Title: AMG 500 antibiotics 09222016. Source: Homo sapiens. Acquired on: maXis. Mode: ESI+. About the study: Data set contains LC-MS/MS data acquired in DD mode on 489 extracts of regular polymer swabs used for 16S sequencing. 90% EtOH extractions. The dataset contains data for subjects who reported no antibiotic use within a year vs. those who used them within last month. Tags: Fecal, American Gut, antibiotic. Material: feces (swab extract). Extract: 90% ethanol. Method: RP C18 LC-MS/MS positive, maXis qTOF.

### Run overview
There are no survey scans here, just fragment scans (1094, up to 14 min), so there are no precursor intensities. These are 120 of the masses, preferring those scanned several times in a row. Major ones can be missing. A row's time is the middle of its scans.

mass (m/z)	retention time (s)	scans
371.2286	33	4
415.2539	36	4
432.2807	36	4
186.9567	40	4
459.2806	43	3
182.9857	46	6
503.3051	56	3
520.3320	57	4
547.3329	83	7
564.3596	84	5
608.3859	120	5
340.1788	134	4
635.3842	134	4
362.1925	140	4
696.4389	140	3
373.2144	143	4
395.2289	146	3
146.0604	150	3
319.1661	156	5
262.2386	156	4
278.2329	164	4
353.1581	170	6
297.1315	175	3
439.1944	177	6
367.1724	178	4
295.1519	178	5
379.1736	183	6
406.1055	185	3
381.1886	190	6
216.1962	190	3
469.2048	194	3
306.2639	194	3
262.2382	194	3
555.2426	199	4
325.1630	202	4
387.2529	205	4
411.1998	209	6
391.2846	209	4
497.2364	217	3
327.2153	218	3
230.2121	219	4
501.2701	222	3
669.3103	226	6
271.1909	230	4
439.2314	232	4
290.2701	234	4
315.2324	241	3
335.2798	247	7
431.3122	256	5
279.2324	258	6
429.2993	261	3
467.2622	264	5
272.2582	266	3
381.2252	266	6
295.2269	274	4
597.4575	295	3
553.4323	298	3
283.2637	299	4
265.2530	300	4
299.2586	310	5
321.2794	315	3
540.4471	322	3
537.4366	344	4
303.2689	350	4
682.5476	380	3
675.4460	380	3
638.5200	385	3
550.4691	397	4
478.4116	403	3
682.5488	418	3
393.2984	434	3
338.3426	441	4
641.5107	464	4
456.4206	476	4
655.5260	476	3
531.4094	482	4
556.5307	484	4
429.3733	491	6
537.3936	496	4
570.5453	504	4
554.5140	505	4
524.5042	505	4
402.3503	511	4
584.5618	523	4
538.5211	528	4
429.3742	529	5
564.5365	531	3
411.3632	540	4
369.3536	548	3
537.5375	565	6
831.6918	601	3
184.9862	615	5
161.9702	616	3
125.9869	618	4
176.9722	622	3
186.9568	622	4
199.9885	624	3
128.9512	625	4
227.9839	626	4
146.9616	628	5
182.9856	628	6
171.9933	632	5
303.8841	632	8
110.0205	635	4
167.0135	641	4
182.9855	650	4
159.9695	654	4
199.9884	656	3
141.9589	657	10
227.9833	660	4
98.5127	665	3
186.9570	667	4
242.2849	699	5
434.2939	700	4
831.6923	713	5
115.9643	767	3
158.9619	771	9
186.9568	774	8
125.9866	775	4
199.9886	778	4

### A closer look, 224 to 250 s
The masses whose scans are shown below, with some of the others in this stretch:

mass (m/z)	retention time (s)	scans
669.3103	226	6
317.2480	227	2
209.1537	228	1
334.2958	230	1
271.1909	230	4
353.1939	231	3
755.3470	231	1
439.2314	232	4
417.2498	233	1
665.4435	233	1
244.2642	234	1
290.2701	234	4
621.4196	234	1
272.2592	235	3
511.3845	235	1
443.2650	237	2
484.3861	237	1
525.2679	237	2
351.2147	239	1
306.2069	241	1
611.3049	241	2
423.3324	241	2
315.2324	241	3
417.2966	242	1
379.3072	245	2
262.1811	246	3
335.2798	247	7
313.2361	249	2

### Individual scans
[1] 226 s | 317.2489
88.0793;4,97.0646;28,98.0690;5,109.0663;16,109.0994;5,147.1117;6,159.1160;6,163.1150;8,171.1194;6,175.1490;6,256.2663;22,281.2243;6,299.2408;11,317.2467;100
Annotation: Ion formula C21H33O2+; adduct and structure open. A better scan would help confirm this.

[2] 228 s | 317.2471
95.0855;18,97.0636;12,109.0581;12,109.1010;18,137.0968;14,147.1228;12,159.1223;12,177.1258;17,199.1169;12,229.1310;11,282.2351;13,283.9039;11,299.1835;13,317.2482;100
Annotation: Ion formula C21H33O2+; adduct and structure open.

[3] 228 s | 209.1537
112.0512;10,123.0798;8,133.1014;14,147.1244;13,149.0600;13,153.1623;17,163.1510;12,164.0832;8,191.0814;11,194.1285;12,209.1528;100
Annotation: C13H21O2+; most likely C13H20O2 as [M+H]+. No structure assigned.

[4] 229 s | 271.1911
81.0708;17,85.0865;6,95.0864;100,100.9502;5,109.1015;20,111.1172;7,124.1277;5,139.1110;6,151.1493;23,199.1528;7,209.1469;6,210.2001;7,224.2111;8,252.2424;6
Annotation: C15H27O4+; most likely C15H26O4 as [M+H]+. No structure assigned.
Fragment ions: 151.1493 C11H19+; 111.1172 C8H15+; 109.1015 C8H13+; 95.0864 C7H11+; 81.0708 C6H9+

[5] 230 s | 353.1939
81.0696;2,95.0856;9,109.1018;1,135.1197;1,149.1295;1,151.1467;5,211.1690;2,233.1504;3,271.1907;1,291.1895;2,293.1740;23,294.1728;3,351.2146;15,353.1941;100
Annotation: C17H30NaO6+; most likely C17H30O6 as [M+Na]+. No structure assigned.
Chance of each structure for C17H30O6 [M+Na]+: 0.11 (3,7-diacetyloxy-2,8-dimethylnonan-5-yl) acetate, CC(=O)OC(CC(OC(C)=O)C(C)C)CC(OC(C)=O)C(C)C; 0.11 2,2-bis(acetyloxymethyl)nonyl acetate, CCCCCCCC(COC(C)=O)(COC(C)=O)COC(C)=O; 0.78 other
Fragment ions: 353.1941 precursor; 293.1740 C15H26NaO4+ (loss of C2H4O2); 271.1907 C15H27O4+ (loss of C2H3NaO2); 233.1504 C13H22NaO2+; 211.1690 C13H23O2+; 109.1018 C8H13+; 95.0856 C7H11+; 81.0696 C6H9+

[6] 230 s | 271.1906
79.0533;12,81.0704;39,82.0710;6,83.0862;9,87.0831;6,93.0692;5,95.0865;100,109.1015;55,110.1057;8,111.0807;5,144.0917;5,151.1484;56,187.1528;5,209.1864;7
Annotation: C15H27O4+; most likely C15H26O4 as [M+H]+. No structure assigned.
Fragment ions: 151.1484 C11H19+; 111.0807 C7H11O+; 109.1015 C8H13+; 95.0865 C7H11+; 93.0692 C7H9+; 83.0862 C6H11+; 81.0704 C6H9+

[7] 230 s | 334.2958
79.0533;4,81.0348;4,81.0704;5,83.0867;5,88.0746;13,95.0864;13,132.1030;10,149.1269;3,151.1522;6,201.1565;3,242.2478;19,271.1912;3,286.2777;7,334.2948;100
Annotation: Ion formula C18H40NO4+; adduct and structure open. A better scan would help confirm this.

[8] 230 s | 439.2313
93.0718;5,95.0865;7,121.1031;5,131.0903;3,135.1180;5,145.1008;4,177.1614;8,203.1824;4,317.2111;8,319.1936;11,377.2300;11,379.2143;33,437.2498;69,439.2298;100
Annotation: Ion formula C21H36NaO8+; adduct and structure open. A better scan would help confirm this.

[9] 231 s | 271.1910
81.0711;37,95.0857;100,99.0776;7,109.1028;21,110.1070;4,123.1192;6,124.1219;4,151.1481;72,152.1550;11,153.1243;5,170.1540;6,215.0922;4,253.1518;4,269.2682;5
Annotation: C15H27O4+; most likely C15H26O4 as [M+H]+. No structure assigned. A better scan would help confirm this.
Fragment ions: 151.1481 C11H19+; 95.0857 C7H11+; 81.0711 C6H9+

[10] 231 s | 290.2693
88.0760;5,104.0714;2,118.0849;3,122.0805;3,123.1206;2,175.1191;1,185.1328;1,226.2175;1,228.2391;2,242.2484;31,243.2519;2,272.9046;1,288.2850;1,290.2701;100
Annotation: Ion formula C16H36NO3+; adduct and structure open. A better scan would help confirm this.
Chance of each structure for C16H32O3 [M+NH4]+: 0.09 16-hydroxypalmitic acid, O=C(O)CCCCCCCCCCCCCCCO; 0.04 hydroxyhexadecanoate, CCCCCCCCCCCCCCC(O)C(=O)O; 0.87 other
Fragment ions: 290.2701 precursor; 242.2484 C15H32NO+ (loss of CH4O2); 122.0805 C4H12NO3+; 104.0714 C4H10NO2+; 88.0760 C4H10NO+

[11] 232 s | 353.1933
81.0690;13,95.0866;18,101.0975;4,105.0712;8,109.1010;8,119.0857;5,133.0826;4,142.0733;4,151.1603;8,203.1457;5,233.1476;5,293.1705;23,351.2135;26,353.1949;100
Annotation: Ion formula probably C17H30NaO6+. A better scan would help confirm this.

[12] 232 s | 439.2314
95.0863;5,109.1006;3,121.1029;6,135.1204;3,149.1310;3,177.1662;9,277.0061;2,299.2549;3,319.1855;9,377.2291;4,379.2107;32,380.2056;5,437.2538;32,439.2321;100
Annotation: Ion formula probably C21H36NaO8+. A better scan would help confirm this.

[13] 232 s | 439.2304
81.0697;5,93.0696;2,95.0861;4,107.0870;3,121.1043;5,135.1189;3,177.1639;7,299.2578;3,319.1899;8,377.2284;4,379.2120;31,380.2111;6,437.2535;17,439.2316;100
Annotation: C21H36NaO8+; most likely C21H36O8 as [M+Na]+. No structure assigned. Class: Carboxylic acids and derivatives.
Fragment ions: 439.2316 precursor; 299.2578 C18H35O3+; 177.1639 C13H21+; 95.0861 C7H11+; 93.0696 C7H9+; 81.0697 C6H9+

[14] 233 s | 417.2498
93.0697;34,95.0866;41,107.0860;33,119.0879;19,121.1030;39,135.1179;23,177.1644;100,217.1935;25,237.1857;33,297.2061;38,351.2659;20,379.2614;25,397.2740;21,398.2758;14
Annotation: Comes out with scan 13, and the two masses fit one molecule, C21H36O8, as [M+Na]+ there and [M+H]+ here. The ion is then C21H37O8+.
Fragment ions: 297.2061 C17H29O4+; 237.1857 C15H25O2+; 177.1644 C13H21+; 135.1179 C10H15+; 107.0860 C8H11+; 95.0866 C7H11+; 93.0697 C7H9+

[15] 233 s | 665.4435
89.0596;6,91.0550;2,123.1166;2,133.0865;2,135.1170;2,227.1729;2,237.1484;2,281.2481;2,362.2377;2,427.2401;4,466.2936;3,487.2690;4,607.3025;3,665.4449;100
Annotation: Small ions: 135.1170 C10H15+, 123.1166 C9H15+, 91.0550 C7H7+, 89.0596 C4H9O2+. Often a marker: 91.0550 (benzyl or tropylium), 89.0596 (polyethylene glycol unit); isomers are possible.

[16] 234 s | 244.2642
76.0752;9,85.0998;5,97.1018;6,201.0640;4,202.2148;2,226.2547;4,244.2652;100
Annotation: C15H34NO+; most likely C15H33NO as [M+H]+. No structure assigned.
Fragment ions: 244.2652 precursor; 226.2547 C15H32N+ (loss of H2O); 97.1018 C7H13+; 76.0752 C3H10NO+

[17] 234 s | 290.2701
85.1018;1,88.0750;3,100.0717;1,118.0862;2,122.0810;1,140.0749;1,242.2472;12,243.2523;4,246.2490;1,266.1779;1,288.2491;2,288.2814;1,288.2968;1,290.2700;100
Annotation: Ion formula C16H36NO3+; adduct and structure open. A better scan would help confirm this.
Chance of each structure for C16H32O3 [M+NH4]+: 0.09 16-hydroxypalmitic acid, O=C(O)CCCCCCCCCCCCCCCO; 0.04 hydroxyhexadecanoate, CCCCCCCCCCCCCCC(O)C(=O)O; 0.87 other
Fragment ions: 290.2700 precursor; 242.2472 C15H32NO+ (loss of CH4O2); 122.0810 C4H12NO3+; 118.0862 C5H12NO2+; 88.0750 C4H10NO+; 85.1018 C6H13+

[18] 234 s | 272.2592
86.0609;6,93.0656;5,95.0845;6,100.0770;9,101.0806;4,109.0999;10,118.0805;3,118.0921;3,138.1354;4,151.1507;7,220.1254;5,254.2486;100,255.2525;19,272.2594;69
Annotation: Ion formula C16H34NO2+; adduct and structure open. A better scan would help confirm this.
Fragment ions: 272.2594 precursor; 254.2486 C16H32NO+ (loss of H2O); 100.0770 C5H10NO+; 86.0609 C4H8NO+

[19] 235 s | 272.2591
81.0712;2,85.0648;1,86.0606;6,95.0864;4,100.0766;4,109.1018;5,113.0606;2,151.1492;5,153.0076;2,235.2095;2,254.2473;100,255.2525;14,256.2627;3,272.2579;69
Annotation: C16H34NO2+; most likely C16H33NO2 as [M+H]+. No structure assigned.
Chance of each structure for C16H33NO2 [M+H]+: 0.11 CCCCCCCCCCCCN1CCOC(O)C1 (in silico); 0.89 other
Fragment ions: 272.2579 precursor; 254.2473 C16H32NO+ (loss of H2O); 109.1018 C8H13+; 86.0606 C4H8NO+

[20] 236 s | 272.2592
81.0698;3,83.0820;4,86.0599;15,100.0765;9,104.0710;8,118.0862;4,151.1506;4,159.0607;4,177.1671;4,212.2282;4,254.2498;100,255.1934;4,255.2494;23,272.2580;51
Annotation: C16H34NO2+; most likely C16H33NO2 as [M+H]+. No structure assigned.
Chance of each structure for C16H33NO2 [M+H]+: 0.11 CCCCCCCCCCCCN1CCOC(O)C1 (in silico); 0.89 other
Fragment ions: 272.2580 precursor; 254.2498 C16H32NO+ (loss of H2O); 118.0862 C5H12NO2+; 104.0710 C4H10NO2+; 100.0765 C5H10NO+; 86.0599 C4H8NO+

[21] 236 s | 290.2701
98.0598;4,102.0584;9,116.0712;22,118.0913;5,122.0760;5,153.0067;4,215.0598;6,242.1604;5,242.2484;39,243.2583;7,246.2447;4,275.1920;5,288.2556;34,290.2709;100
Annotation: Ion formula C16H36NO3+; adduct and structure open.

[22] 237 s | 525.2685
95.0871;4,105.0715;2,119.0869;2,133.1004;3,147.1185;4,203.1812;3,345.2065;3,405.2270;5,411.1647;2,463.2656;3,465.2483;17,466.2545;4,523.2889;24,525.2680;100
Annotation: Neutral losses: C2H4O2 to 465.2483, C6H12O6 to 345.2065. Small ions: 119.0869 C9H11+.

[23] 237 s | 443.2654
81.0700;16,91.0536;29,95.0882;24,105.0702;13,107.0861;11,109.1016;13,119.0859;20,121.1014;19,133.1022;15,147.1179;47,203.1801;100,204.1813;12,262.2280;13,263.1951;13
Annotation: C23H39O8+; most likely C23H38O8 as [M+H]+. No structure assigned. A better scan would help confirm this.
Fragment ions: 203.1801 C15H23+; 147.1179 C11H15+; 133.1022 C10H13+; 121.1014 C9H13+; 119.0859 C9H11+; 109.1016 C8H13+; 107.0861 C8H11+; 105.0702 C8H9+; 91.0536 C7H7+; 81.0700 C6H9+

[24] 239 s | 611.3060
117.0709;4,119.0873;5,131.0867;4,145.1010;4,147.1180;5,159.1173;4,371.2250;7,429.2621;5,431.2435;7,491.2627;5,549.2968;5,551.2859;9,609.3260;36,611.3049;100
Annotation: Neutral losses: C2H4O2 to 551.2859, C6H12O6 to 431.2435. Small ions: 159.1173 C12H15+, 147.1180 C11H15+, 145.1010 C11H13+, 131.0867 C10H11+, 117.0709 C9H9+.

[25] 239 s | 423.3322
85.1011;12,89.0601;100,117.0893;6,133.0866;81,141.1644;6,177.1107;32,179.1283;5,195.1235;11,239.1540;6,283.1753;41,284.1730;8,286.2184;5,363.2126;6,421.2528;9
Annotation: [M+H]+ of C22H46O7; a weak lead is CCCCCCCCCCOCCOCCOCCOCCOCCOCCO or something close to it. Class: Organooxygen compounds.
Fragment ions: 283.1753 C12H27O7+; 195.1235 C8H19O5+; 179.1283 C8H19O4+; 141.1644 C10H21+; 133.0866 C6H13O3+; 89.0601 C4H9O2+; 85.1011 C6H13+

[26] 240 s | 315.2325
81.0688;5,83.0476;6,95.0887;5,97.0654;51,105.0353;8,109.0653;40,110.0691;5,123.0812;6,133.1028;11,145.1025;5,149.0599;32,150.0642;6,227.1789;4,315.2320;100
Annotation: Likely progesterone, CC(=O)C1CCC2C3CCC4=CC(=O)CCC4(C)C3CCC12C or a close isomer (C21H30O2, [M+H]+). Class: Steroids and steroid derivatives.
Chance of each structure for C21H30O2 [M+H]+: 0.46 progesterone, CC(=O)C1CCC2C3CCC4=CC(=O)CCC4(C)C3CCC12C; 0.07 CC=C1C(O)CC2C3CCC4=CC(=O)CCC4(C)C3CCC12C; 0.07 CCC12CCC3C(CCC4=CC(=O)CCC43C)C1CCC2C=O; 0.06 CC(C)C12CCC3C(CCC4=CC(=O)CCC43C)C1CCC2=O; 0.34 other
Fragment ions: 315.2320 precursor; 227.1789 C17H23+ (loss of C4H8O2); 149.0599 C9H9O2+; 145.1025 C11H13+; 123.0812 C8H11O+; 109.0653 C7H9O+; 97.0654 C6H9O+

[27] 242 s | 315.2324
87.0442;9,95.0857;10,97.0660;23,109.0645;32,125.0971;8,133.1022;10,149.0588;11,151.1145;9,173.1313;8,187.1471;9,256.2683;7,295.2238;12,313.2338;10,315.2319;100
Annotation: Ion formula C21H31O2+; adduct and structure open.

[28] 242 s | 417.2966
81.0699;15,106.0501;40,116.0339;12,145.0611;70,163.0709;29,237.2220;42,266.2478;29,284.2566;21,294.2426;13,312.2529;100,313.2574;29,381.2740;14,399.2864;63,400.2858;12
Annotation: C21H41N2O6+; most likely C21H40N2O6 as [M+H]+. No structure assigned. Class: Carboxylic acids and derivatives.
Chance of each structure for C21H40N2O6 [M+H]+: 0.20 CCCCCCCCCCCCCC(O)CC(=O)NCC(=O)NC(CO)C(=O)O (in silico); 0.04 CC(C)CCCCCCCCCCC(O)CC(=O)NCC(=O)NC(CO)C(=O)O (in silico); 0.76 other
Fragment ions: 399.2864 C21H39N2O5+ (loss of H2O); 381.2740 C21H37N2O4+ (loss of 2 H2O); 312.2529 C18H34NO3+; 294.2426 C18H32NO2+; 266.2478 C17H32NO+; 237.2220 C16H29O+; 163.0709 C5H11N2O4+; 145.0611 C5H9N2O3+; 116.0339 C4H6NO3+; 106.0501 C3H8NO3+; 81.0699 C6H9+

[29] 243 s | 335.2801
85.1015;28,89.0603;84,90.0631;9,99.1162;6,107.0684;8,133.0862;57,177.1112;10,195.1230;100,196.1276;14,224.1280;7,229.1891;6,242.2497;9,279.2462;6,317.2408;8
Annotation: C18H39O5+; most likely C18H38O5 as [M+H]+. No structure assigned. A better scan would help confirm this.
Chance of each structure for C18H38O5 [M+H]+: 0.25 2-[2-[2-(2-decoxyethoxy)ethoxy]ethoxy]ethanol, CCCCCCCCCCOCCOCCOCCOCCO; 0.06 2-[2-[2-(2-decan-4-yloxyethoxy)ethoxy]ethoxy]ethanol, CCCCCCC(CCC)OCCOCCOCCOCCO; 0.04 2-[2-[2-[2-(3-methylnonoxy)ethoxy]ethoxy]ethoxy]ethanol, CCCCCCC(C)CCOCCOCCOCCOCCO; 0.03 2-[2-[2-[2-(2-methylnonoxy)ethoxy]ethoxy]ethoxy]ethanol, CCCCCCCC(C)COCCOCCOCCOCCO; 0.03 2-[2-[2-[2-(2-ethyloctoxy)ethoxy]ethoxy]ethoxy]ethanol, CCCCCCC(CC)COCCOCCOCCOCCO; 0.59 other
Fragment ions: 195.1230 C8H19O5+; 99.1162 C7H15+; 85.1015 C6H13+

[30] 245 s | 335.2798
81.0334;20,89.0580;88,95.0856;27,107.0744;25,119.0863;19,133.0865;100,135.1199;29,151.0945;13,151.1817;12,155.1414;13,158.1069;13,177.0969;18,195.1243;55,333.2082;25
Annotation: Ion formula probably C18H39O5+. Much of the strong signal is not assigned to this ion.

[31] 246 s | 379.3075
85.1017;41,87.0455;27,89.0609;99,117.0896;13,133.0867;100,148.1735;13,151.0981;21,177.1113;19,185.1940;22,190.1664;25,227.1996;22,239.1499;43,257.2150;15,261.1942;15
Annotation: C20H43O6+; most likely C20H42O6 as [M+H]+. No structure assigned. Class: Organooxygen compounds. A better scan would help confirm this.
Chance of each structure for C20H42O6 [M+H]+: 0.31 2-[2-[2-[2-(2-decoxyethoxy)ethoxy]ethoxy]ethoxy]ethanol, CCCCCCCCCCOCCOCCOCCOCCOCCO; 0.04 CC(C)CCCCCCCOCCOCCOCCOCCOCCO; 0.03 CCCCCCC(C)CCOCCOCCOCCOCCOCCO; 0.62 other
Fragment ions: 239.1499 C10H23O6+; 133.0867 C6H13O3+; 89.0609 C4H9O2+; 85.1017 C6H13+

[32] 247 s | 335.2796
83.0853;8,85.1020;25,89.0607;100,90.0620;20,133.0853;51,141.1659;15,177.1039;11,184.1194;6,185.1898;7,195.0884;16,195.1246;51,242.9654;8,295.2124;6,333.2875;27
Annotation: C18H39O5+; most likely C18H38O5 as [M+H]+. No structure assigned. A better scan would help confirm this.
Chance of each structure for C18H38O5 [M+H]+: 0.11 2-[2-[2-(2-decoxyethoxy)ethoxy]ethoxy]ethanol, CCCCCCCCCCOCCOCCOCCOCCO; 0.89 other
Fragment ions: 185.1898 C12H25O+; 85.1020 C6H13+; 83.0853 C6H11+

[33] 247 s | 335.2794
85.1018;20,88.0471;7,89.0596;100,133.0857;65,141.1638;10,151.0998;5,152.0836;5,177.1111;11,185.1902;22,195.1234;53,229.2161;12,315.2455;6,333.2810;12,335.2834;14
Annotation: [M+H]+ of C18H38O5; a weak lead is 2-[2-[2-(2-decoxyethoxy)ethoxy]ethoxy]ethanol, CCCCCCCCCCOCCOCCOCCOCCO or something close to it. Class: Organooxygen compounds.
Fragment ions: 335.2834 precursor; 229.2161 C14H29O2+; 195.1234 C8H19O5+; 185.1902 C12H25O+; 141.1638 C10H21+; 85.1018 C6H13+

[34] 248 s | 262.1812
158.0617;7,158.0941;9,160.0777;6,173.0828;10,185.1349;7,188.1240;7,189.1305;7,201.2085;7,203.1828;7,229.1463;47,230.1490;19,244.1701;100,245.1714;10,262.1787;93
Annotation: Neutral losses: H2O to 244.1701. Ranked ion formulas (unconfirmed): C16H24NO2+, score 0.91. If right, neutral C16H23NO2, [M+H]+.

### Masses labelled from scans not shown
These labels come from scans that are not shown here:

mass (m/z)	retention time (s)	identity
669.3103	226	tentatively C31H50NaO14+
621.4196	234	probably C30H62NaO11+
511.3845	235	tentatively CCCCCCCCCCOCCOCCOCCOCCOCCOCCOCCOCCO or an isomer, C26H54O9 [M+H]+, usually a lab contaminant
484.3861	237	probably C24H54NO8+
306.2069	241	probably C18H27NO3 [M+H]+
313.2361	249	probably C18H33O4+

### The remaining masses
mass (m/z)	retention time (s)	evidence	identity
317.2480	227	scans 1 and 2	probably C21H33O2+
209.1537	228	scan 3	probably C13H20O2 [M+H]+
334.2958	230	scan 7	probably C18H40NO4+
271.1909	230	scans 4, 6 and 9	probably C15H26O4 [M+H]+
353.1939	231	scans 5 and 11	probably C17H30O6 [M+Na]+
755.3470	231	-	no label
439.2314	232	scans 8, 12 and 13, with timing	probably [M+Na]+ of the molecule that gives 417.2498 (C21H36O8)
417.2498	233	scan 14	probably C21H36O8 [M+H]+
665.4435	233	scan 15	no label
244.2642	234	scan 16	probably C15H33NO [M+H]+
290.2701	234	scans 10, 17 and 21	probably C16H36NO3+
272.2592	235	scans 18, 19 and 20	probably C16H33NO2 [M+H]+
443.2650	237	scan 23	probably C23H38O8 [M+H]+
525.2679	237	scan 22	no label
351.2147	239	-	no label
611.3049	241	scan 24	no label
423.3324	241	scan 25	tentatively CCCCCCCCCCOCCOCCOCCOCCOCCOCCO or an isomer, C22H46O7 [M+H]+, usually a lab contaminant
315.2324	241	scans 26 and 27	likely progesterone or an isomer, C21H30O2 [M+H]+
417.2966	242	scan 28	probably C21H40N2O6 [M+H]+
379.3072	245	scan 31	probably C20H42O6 [M+H]+
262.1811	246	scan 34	no label
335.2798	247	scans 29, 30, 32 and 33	tentatively 2-[2-[2-(2-decoxyethoxy)ethoxy]ethoxy]ethanol or an isomer, C18H38O5 [M+H]+, usually a lab contaminant

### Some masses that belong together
- At 233 s, 2 masses probably come from one molecule, C21H36O8: 417.2498 [M+H]+ and 439.2314 [M+Na]+.